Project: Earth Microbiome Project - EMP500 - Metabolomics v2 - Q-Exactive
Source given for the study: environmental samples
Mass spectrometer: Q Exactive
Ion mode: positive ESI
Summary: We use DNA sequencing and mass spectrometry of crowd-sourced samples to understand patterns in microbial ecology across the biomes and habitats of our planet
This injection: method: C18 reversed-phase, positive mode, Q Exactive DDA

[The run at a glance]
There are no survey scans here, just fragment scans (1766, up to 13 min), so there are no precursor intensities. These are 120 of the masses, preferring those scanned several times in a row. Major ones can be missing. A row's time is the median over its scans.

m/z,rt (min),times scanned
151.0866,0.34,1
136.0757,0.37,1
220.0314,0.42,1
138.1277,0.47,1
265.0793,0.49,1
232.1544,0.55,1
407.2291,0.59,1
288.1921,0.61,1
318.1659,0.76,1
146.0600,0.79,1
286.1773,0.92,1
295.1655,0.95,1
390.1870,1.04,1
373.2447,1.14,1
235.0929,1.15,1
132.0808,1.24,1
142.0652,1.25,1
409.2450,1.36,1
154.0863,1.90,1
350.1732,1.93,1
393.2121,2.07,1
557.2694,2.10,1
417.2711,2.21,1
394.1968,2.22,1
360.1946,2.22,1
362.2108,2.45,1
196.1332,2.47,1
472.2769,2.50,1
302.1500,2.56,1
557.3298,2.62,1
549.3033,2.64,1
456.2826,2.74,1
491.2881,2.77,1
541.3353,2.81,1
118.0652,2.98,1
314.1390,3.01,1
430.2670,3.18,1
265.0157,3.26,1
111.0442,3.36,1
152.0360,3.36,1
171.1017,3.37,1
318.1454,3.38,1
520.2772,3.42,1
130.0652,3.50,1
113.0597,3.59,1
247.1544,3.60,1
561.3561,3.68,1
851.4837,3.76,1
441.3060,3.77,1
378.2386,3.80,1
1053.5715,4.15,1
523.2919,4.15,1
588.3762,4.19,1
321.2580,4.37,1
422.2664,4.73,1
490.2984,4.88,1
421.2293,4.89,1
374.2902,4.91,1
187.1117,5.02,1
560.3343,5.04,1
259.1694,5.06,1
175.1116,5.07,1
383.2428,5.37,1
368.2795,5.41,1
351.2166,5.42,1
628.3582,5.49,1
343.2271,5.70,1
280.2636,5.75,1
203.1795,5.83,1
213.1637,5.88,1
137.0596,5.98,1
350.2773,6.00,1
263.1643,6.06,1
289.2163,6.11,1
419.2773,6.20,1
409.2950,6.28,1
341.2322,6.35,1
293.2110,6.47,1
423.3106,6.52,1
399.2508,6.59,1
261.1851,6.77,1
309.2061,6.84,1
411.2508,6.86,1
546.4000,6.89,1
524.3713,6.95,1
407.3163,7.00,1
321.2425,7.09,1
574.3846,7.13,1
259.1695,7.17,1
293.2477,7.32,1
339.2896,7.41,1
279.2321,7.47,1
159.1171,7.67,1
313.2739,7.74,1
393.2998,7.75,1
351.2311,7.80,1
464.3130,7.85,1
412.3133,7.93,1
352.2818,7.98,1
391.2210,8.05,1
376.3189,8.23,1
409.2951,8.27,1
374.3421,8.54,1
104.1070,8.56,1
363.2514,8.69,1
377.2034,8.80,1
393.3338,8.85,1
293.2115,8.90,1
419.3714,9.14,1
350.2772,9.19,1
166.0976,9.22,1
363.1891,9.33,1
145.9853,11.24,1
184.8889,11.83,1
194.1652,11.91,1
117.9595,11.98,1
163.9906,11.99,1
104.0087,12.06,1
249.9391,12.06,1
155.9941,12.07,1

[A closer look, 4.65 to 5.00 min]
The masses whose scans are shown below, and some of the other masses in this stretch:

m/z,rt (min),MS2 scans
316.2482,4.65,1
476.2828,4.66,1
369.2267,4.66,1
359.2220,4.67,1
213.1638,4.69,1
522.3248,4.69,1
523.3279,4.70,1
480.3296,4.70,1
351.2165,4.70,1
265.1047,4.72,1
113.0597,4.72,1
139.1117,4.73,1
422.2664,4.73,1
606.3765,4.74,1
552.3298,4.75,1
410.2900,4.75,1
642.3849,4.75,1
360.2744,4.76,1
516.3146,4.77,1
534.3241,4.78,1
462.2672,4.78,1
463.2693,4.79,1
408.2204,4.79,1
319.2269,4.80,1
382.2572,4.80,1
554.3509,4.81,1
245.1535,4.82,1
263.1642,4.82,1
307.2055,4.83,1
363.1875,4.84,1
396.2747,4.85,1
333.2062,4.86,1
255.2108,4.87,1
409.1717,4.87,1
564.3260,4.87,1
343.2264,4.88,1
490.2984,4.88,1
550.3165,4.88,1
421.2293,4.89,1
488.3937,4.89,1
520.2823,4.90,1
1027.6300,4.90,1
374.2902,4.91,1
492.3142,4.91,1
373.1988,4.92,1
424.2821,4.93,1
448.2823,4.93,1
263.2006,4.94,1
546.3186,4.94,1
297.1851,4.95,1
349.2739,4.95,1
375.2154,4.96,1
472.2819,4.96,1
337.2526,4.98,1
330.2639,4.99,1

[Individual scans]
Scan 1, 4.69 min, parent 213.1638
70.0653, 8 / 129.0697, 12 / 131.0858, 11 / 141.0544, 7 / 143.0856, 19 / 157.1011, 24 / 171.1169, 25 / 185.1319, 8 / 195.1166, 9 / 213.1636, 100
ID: Losses from the precursor: C2H4 to 185.1319, C3H6 to 171.1169, C4H8 to 157.1011. By mass alone: 171.1169 C13H15+, 157.1011 C12H13+, 143.0856 C11H11+, 131.0858 C10H11+, 129.0697 C10H9+.

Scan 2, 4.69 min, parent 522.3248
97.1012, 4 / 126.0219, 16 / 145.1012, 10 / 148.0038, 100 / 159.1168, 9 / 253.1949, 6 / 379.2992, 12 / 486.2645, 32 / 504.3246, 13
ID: C29H48NO5S+; most likely C29H51NO7S as [M+H-2H2O]+. No structure assigned. Estimated probability 0.73. Likely class: Steroids and steroid derivatives. This scan alone may not settle the call.
Ranked candidates for C29H51NO7S [M+H-2H2O]+:
  CC(CCC(O)C(C)C(=O)NCCS(=O)(=O)O)C1CCC2C3C(O)CC4CC(O)CCC4(C)C3CCC12C (in silico), p=0.10
  not listed, p=0.90
Peak formulas, by exact mass:
  379.2992 C27H39O+
  253.1949 C19H25+
  159.1168 C12H15+
  145.1012 C11H13+
  126.0219 C2H8NO3S+
  97.1012 C7H13+

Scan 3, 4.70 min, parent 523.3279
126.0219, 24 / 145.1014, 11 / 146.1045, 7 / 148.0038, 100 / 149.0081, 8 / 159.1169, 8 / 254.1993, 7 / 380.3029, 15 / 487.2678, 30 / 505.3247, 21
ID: Tentative composition C29H48NO5S+. The selected precursor is its M+1 isotope peak. Estimated probability 0.74.

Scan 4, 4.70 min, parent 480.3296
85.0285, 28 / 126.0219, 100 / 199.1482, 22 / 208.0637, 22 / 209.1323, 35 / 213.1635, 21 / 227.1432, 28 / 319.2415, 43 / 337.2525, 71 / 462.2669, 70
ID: Tentative composition C27H46NO6+. Estimated probability 0.80.
Peak formulas, by exact mass:
  337.2525 C24H33O+
  319.2415 C24H31+
  227.1432 C16H19O+
  213.1635 C16H21+
  209.1323 C16H17+
  199.1482 C15H19+
  85.0285 C4H5O2+

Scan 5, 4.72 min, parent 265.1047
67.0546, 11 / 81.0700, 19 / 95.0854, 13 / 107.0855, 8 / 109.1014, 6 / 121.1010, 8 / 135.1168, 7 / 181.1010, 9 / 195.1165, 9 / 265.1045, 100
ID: C12H18NaO5+; most likely C12H18O5 as [M+Na]+. No structure assigned. Estimated probability 0.75.
Peak formulas, by exact mass:
  265.1045 C12H18NaO5+ (precursor)
  135.1168 C10H15+ (C2H3NaO5 lost)
  121.1010 C9H13+ (C3H5NaO5 lost)
  109.1014 C8H13+ (C4H5NaO5 lost)
  107.0855 C8H11+ (C4H7NaO5 lost)
  95.0854 C7H11+ (C5H7NaO5 lost)
  81.0700 C6H9+ (C6H9NaO5 lost)
  67.0546 C5H7+ (C7H11NaO5 lost)

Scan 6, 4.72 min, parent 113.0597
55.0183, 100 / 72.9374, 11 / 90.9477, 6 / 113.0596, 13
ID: C6H9O2+; most likely C6H8O2 as [M+H]+. No structure assigned. This scan alone may not settle the call. Estimated probability 0.91.
Ranked candidates for C6H8O2 [M+H]+:
  2-(Methoxymethyl)furan, COCc1ccco1, p=0.15
  4-methoxy-4H-pyran, COC1C=COC=C1, p=0.04
  3-methoxy-2-methylfuran, COc1ccoc1C, p=0.03
  not listed, p=0.78
Peak formulas, by exact mass:
  113.0596 C6H9O2+ (precursor)
  55.0183 C3H3O+ (C3H6O lost)

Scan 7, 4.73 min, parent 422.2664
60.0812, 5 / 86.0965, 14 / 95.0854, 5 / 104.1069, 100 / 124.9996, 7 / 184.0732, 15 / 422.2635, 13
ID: Tentative composition C20H41NO6P+. Estimated probability 0.84. Likely class: Glycerophospholipids.
Peak formulas, by exact mass:
  422.2635 C20H41NO6P+ (precursor)
  184.0732 C5H15NO4P+
  124.9996 C2H6O4P+
  104.1069 C5H14NO+
  95.0854 C7H11+
  86.0965 C5H12N+
  60.0812 C3H10N+

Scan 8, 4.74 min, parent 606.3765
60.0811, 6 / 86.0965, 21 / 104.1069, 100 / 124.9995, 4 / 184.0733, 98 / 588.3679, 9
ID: Tentative formulas, best first: C30H57NO9P+ 0.87; C35H53NNaO6+ 0.12. If right, neutral C30H56NO9P, [M+H]+. If C30H57NO9P+: peaks explained: 588.3679 C30H55NO8P+, 184.0733 C5H15NO4P+, 124.9995 C2H6O4P+, 104.1069 C5H14NO+, 86.0965 C5H12N+, 60.0811 C3H10N+.

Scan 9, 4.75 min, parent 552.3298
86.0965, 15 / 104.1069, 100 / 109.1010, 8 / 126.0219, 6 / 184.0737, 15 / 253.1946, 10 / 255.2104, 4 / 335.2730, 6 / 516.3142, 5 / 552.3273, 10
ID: Tentative composition C26H51NO9P+. Another ion of the same compound would help confirm this. Estimated probability 0.76.
Peak formulas, by exact mass:
  552.3273 C26H51NO9P+ (precursor)
  335.2730 C25H35+
  255.2104 C19H27+
  253.1946 C19H25+
  184.0737 C5H15NO4P+
  109.1010 C8H13+
  104.1069 C5H14NO+
  86.0965 C5H12N+

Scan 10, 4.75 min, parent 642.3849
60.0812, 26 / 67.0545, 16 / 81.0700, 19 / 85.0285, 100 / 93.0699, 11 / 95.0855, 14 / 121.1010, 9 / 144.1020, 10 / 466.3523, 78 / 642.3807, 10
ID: C33H56NO11+; most likely C33H55NO11 as [M+H]+. No structure assigned. Estimated probability 0.78.
Peak formulas, by exact mass:
  642.3807 C33H56NO11+ (precursor)
  466.3523 C27H48NO5+ (C6H8O6 lost)
  144.1020 C7H14NO2+
  121.1010 C9H13+
  95.0855 C7H11+
  93.0699 C7H9+
  85.0285 C4H5O2+
  81.0700 C6H9+
  67.0545 C5H7+
  60.0812 C3H10N+

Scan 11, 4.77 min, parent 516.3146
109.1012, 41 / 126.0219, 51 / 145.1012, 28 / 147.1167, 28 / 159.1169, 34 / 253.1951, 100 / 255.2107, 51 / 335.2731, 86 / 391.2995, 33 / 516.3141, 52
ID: Tentative formulas, best first: C30H46NO4S+ 0.82. If C30H46NO4S+: assigned product ions: 391.2995 C28H39O+, 335.2731 C25H35+, 255.2107 C19H27+, 253.1951 C19H25+, 159.1169 C12H15+, 147.1167 C11H15+, 145.1012 C11H13+, 126.0219 C2H8NO3S+, 109.1012 C8H13+.

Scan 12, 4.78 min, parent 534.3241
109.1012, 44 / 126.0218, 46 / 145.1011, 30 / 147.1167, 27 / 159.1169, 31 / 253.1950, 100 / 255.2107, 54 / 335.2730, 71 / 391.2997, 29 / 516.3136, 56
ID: The ion is best explained as C30H48NO5S+.
Peak formulas, by exact mass:
  516.3136 C30H46NO4S+ (H2O lost)
  391.2997 C28H39O+
  335.2730 C25H35+ (C5H13NO5S lost)
  255.2107 C19H27+
  253.1950 C19H25+
  159.1169 C12H15+
  147.1167 C11H15+
  145.1011 C11H13+
  126.0218 C2H8NO3S+
  109.1012 C8H13+

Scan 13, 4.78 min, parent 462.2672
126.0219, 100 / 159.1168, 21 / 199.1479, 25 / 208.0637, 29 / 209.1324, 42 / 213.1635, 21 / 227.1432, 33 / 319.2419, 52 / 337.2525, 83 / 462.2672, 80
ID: Tentative composition C26H40NO4S+. Estimated probability 0.64.
Peak formulas, by exact mass:
  462.2672 C26H40NO4S+ (precursor)
  337.2525 C24H33O+ (C2H7NO3S lost)
  319.2419 C24H31+
  227.1432 C16H19O+
  213.1635 C16H21+
  209.1324 C16H17+
  208.0637 C7H14NO4S+
  199.1479 C15H19+
  159.1168 C12H15+
  126.0219 C2H8NO3S+

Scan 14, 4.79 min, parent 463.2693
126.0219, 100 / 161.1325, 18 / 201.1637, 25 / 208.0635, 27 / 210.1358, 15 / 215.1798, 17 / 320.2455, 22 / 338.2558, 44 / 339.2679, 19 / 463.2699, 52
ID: By mass alone: 161.1325 C12H17+.

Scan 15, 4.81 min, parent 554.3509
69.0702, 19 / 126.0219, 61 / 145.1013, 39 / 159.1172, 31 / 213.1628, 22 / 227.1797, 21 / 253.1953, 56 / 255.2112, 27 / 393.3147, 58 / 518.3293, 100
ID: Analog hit: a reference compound | CC(CCC(=O)NCCS(=O)(=O)O)C1CCC2C3CCC4CC(O)CCC4(C)C3CC(=O)C12C | [M+H]+ | delta +56.0626 | +C4H8. That gives C30H51NO6S ([M+H]+). Treat the relationship as a lead only.
Peak formulas, by exact mass:
  393.3147 C28H41O+
  255.2112 C19H27+
  253.1953 C19H25+
  227.1797 C17H23+
  213.1628 C16H21+
  159.1172 C12H15+
  145.1013 C11H13+
  126.0219 C2H8NO3S+
  69.0702 C5H9+

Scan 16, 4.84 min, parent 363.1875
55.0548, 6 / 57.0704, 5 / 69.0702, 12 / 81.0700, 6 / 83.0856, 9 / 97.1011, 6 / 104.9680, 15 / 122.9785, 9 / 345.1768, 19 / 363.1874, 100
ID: Losses from the precursor: H2O to 345.1768. By mass alone: 97.1011 C7H13+, 83.0856 C6H11+, 81.0700 C6H9+, 69.0702 C5H9+, 57.0704 C4H9+, 55.0548 C4H7+.

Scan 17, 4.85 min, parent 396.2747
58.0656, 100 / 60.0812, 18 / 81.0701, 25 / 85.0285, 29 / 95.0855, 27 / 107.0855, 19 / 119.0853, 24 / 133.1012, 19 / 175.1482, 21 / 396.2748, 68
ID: The ion is C22H38NO5+. Estimated probability 0.95.
Peak formulas, by exact mass:
  396.2748 C22H38NO5+ (precursor)
  175.1482 C13H19+
  133.1012 C10H13+
  119.0853 C9H11+
  107.0855 C8H11+
  95.0855 C7H11+
  85.0285 C4H5O2+
  81.0701 C6H9+
  60.0812 C3H10N+
  58.0656 C3H8N+

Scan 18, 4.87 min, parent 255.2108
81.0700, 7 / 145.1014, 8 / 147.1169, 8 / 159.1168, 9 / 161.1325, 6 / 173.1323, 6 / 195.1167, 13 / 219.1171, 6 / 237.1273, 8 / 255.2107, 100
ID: Tentative composition C19H27+. Estimated probability 0.66.
Peak formulas, by exact mass:
  255.2107 C19H27+ (precursor)
  173.1323 C13H17+ (C6H10 lost)
  161.1325 C12H17+ (C7H10 lost)
  159.1168 C12H15+ (C7H12 lost)
  147.1169 C11H15+ (C8H12 lost)
  145.1014 C11H13+ (C8H14 lost)
  81.0700 C6H9+ (C13H18 lost)

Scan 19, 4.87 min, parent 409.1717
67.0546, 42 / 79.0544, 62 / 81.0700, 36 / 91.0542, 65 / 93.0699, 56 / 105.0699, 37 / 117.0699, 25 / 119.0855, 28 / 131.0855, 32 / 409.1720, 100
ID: By mass alone: 131.0855 C10H11+, 119.0855 C9H11+, 117.0699 C9H9+, 105.0699 C8H9+, 93.0699 C7H9+, 91.0542 C7H7+, 81.0700 C6H9+, 79.0544 C6H7+, 67.0546 C5H7+. Tentative formulas, best first: C17H29O11+ 0.45.

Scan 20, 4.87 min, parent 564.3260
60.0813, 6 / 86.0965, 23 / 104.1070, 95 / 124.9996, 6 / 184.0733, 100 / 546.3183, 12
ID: Tentative composition C25H52NNaO9P+. Another ion of the same compound would help confirm this. Estimated probability 0.50.
Peak formulas, by exact mass:
  546.3183 C25H50NNaO8P+ (H2O lost)
  104.1070 C5H14NO+
  86.0965 C5H12N+
  60.0813 C3H10N+

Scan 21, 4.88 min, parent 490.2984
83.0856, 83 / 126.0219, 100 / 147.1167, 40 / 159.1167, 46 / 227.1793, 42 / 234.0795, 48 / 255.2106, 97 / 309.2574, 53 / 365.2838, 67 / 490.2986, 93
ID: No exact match. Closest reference: (((7a,12b)-7,12-dihydroxy-24-oxocholan-24-yl)amino)ethanesulfonic acid, CC(CCC(=O)NCCS(=O)(=O)O)C1CCC2C3C(O)CC4CCCCC4(C)C3CC(O)C12C ([M+H-2H2O]+ 464.2829), shifted by +26.0157 (+C2H2). Ion formula C28H44NO4S+. The formula is firmer than the structure.
Peak formulas, by exact mass:
  490.2986 C28H44NO4S+ (precursor)
  365.2838 C26H37O+ (C2H7NO3S lost)
  255.2106 C19H27+
  234.0795 C9H16NO4S+
  227.1793 C17H23+
  159.1167 C12H15+
  147.1167 C11H15+
  126.0219 C2H8NO3S+
  83.0856 C6H11+

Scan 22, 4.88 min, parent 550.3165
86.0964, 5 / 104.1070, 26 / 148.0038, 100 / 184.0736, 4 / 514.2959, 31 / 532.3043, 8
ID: Tentatively CC(CCCCC(=O)NCCS(=O)(=O)O)C1CCC2C3C(O)CC4CC(O)CCC4(C)C3CCC12C or a related isomer (C28H49NO6S, [M+Na]+). Estimated probability 0.51.
Ranked candidates for C28H49NO6S [M+Na]+:
  CC(CCCCC(=O)NCCS(=O)(=O)O)C1CCC2C3C(O)CC4CC(O)CCC4(C)C3CCC12C, p=0.26
  Tauro-Obeticholic acid, CCC1C(O)C2C3CCC(C(C)CCC(=O)NCCS(=O)(=O)O)C3(C)CCC2C2(C)CCC(O)CC12, p=0.15
  CC(CC(C)C1CCC2C3C(O)C(C)C4CC(O)CCC4(C)C3CCC12C)C(=O)NCCS(=O)(=O)O, p=0.06
  not listed, p=0.53
Peak formulas, by exact mass:
  104.1070 C5H14NO+
  86.0964 C5H12N+

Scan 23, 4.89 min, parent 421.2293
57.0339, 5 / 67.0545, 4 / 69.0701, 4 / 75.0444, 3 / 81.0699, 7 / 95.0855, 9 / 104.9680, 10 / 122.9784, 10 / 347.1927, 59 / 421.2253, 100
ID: By mass alone: 95.0855 C7H11+, 81.0699 C6H9+, 75.0444 C3H7O2+, 69.0701 C5H9+, 67.0545 C5H7+, 57.0339 C3H5O+. Tentative formulas, best first: C17H33N4O8+ 0.13.

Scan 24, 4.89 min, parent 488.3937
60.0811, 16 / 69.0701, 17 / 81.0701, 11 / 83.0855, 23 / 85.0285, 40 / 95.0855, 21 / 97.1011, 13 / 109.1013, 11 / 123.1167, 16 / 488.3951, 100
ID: [M+H]+ of CAR 20:0;O2, C27H53NO6 (rule-based lipid annotation). The places of the oxygens and of any double bond are not determined.
Peak formulas, by exact mass:
  488.3951 C27H54NO6+ (precursor)
  123.1167 C9H15+
  109.1013 C8H13+
  97.1011 C7H13+
  95.0855 C7H11+
  85.0285 C4H5O2+
  83.0855 C6H11+
  81.0701 C6H9+
  69.0701 C5H9+
  60.0811 C3H10N+

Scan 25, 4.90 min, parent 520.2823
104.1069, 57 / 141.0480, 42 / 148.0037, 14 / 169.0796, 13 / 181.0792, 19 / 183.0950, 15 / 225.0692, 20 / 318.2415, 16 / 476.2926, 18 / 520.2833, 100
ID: Losses from the precursor: CO2 to 476.2926. By mass alone: 104.1069 C5H14NO+.

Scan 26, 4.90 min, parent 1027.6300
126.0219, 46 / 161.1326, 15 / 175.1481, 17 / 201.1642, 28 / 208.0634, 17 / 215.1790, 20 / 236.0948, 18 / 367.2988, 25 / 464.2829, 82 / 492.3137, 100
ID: By mass alone: 161.1326 C12H17+.

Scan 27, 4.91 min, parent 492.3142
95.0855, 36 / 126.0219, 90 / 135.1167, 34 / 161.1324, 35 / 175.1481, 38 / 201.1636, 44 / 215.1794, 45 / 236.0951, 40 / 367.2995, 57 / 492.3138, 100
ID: Level 4: C28H46NO4S+.
Peak formulas, by exact mass:
  492.3138 C28H46NO4S+ (precursor)
  367.2995 C26H39O+ (C2H7NO3S lost)
  236.0951 C9H18NO4S+
  215.1794 C16H23+
  201.1636 C15H21+
  175.1481 C13H19+
  161.1324 C12H17+
  135.1167 C10H15+
  126.0219 C2H8NO3S+
  95.0855 C7H11+

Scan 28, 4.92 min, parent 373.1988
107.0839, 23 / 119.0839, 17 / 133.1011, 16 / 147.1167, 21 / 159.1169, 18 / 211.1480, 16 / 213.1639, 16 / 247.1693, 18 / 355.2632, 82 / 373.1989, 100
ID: C20H30NaO5+; most likely C20H30O5 as [M+Na]+. No structure assigned. Estimated probability 0.74.
Peak formulas, by exact mass:
  373.1989 C20H30NaO5+ (precursor)
  247.1693 C16H23O2+ (C4H7NaO3 lost)
  213.1639 C16H21+ (C4H9NaO5 lost)
  211.1480 C16H19+
  159.1169 C12H15+
  147.1167 C11H15+
  133.1011 C10H13+

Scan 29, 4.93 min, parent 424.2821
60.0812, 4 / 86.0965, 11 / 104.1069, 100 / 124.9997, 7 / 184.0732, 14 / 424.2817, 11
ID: Tentatively the lipid LPC O-12:1 (C20H42NO6P, [M+H]+). Estimated probability 0.63.
Peak formulas, by exact mass:
  424.2817 C20H43NO6P+ (precursor)
  184.0732 C5H15NO4P+
  124.9997 C2H6O4P+
  104.1069 C5H14NO+
  86.0965 C5H12N+
  60.0812 C3H10N+

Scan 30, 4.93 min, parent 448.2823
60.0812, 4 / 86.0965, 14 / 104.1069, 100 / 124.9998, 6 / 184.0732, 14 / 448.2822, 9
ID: Tentative composition C22H43NO6P+. Estimated probability 0.64. Likely class: Glycerophospholipids.
Peak formulas, by exact mass:
  448.2822 C22H43NO6P+ (precursor)
  184.0732 C5H15NO4P+
  124.9998 C2H6O4P+
  104.1069 C5H14NO+
  86.0965 C5H12N+
  60.0812 C3H10N+

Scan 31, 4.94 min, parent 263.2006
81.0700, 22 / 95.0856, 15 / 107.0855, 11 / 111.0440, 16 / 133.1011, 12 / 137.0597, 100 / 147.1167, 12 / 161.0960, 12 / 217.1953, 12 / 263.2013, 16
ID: Losses from the precursor: CH2O2 to 217.1953. By mass alone: 147.1167 C11H15+, 133.1011 C10H13+, 111.0440 C6H7O2+, 107.0855 C8H11+, 95.0856 C7H11+, 81.0700 C6H9+.

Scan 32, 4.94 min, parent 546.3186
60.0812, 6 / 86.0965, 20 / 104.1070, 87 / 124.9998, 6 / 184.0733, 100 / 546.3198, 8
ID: Tentative formulas, best first: C27H49NO8P+ 0.88. If right, neutral C27H48NO8P, [M+H]+. If C27H49NO8P+: fragments: 184.0733 C5H15NO4P+, 124.9998 C2H6O4P+, 104.1070 C5H14NO+, 86.0965 C5H12N+, 60.0812 C3H10N+.

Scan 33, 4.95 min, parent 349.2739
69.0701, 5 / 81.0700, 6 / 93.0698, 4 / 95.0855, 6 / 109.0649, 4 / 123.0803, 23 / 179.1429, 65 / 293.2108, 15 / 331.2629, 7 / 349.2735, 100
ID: Tentatively 12,15-Epoxy-13,14-dimethyleicosa-10,12,14-trienoic acid, CCCCCc1oc(C=CCCCCCCCCC(=O)O)c(C)c1C or a related isomer (C22H36O3, [M+H]+). Estimated probability 0.54. Likely class: Fatty Acyls.
Peak formulas, by exact mass:
  349.2735 C22H37O3+ (precursor)
  331.2629 C22H35O2+ (H2O lost)
  293.2108 C18H29O3+ (C4H8 lost)
  179.1429 C12H19O+ (C10H18O2 lost)
  123.0803 C8H11O+
  109.0649 C7H9O+
  95.0855 C7H11+
  93.0698 C7H9+
  81.0700 C6H9+
  69.0701 C5H9+

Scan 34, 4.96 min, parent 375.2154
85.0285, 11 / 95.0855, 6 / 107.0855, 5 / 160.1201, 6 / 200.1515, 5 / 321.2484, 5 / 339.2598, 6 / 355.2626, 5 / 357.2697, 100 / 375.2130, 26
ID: Tentative composition C22H31O5+. This scan alone may not settle the call. Some main peaks are unassigned, so the spectrum may be mixed.

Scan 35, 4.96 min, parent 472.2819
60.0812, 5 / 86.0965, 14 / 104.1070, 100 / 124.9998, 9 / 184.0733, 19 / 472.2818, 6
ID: Tentative formulas, best first: C24H43NO6P+ 0.68. If right, neutral C24H42NO6P, [M+H]+. If C24H43NO6P+: assigned product ions: 184.0733 C5H15NO4P+, 124.9998 C2H6O4P+, 104.1070 C5H14NO+, 86.0965 C5H12N+, 60.0812 C3H10N+.

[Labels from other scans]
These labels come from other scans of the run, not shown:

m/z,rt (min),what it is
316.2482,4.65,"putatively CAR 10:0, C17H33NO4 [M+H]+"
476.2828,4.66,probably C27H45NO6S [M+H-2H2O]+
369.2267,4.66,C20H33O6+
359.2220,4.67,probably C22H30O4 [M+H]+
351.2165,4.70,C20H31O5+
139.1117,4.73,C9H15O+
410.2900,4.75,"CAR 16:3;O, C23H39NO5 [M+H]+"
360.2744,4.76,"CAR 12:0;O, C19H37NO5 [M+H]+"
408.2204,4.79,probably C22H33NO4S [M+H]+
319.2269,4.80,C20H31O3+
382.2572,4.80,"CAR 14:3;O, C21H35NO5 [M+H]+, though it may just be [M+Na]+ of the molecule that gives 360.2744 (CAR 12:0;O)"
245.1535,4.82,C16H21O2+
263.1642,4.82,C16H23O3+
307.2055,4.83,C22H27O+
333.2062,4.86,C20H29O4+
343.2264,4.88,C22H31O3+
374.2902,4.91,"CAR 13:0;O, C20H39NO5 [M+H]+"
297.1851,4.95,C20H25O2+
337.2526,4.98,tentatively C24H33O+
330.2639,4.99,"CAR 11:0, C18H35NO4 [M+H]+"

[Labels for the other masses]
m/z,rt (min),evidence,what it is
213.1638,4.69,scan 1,not assigned
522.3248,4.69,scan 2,probably C29H51NO7S [M+H-2H2O]+
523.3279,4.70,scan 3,perhaps an isotope peak of C29H48NO5S+
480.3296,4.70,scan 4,tentatively C27H46NO6+
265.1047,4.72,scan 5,probably C12H18O5 [M+Na]+
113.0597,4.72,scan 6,probably C6H8O2 [M+H]+
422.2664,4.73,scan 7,tentatively C20H41NO6P+
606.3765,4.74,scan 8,not assigned
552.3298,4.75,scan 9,tentatively C26H51NO9P+
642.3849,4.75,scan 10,probably C33H55NO11 [M+H]+
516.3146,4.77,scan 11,not assigned
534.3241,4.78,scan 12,C30H48NO5S+
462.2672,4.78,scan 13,tentatively C26H40NO4S+
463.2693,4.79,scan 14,not assigned
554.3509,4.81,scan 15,probably C30H51NO6S [M+H]+
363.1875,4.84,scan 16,not assigned
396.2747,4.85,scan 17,C22H38NO5+
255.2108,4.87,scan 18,tentatively C19H27+
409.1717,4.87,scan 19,not assigned
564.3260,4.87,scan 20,tentatively C25H52NNaO9P+
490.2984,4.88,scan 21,C28H44NO4S+
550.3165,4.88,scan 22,"tentatively CC(CCCCC(=O)NCCS(=O)(=O)O)C1CCC2C3C(O)CC4CC(O)CCC4(C)C3CCC12C or an isomer, C28H49NO6S [M+Na]+"
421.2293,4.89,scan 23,not assigned
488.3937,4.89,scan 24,"CAR 20:0;O2, C27H53NO6 [M+H]+"
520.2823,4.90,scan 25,not assigned
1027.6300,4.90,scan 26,not assigned
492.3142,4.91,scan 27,C28H46NO4S+
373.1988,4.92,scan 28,probably C20H30O5 [M+Na]+
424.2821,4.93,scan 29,"tentatively LPC O-12:1, C20H42NO6P [M+H]+"
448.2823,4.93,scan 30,tentatively C22H43NO6P+
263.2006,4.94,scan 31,not assigned
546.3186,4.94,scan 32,not assigned
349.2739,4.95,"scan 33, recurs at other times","tentatively 12,15-Epoxy-13,14-dimethyleicosa-10,12,14-trienoic acid or an isomer, C22H36O3 [M+H]+ (perhaps background, or a peak's tail)"
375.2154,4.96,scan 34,tentatively C22H31O5+ (the spectrum may be mixed)
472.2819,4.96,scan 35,not assigned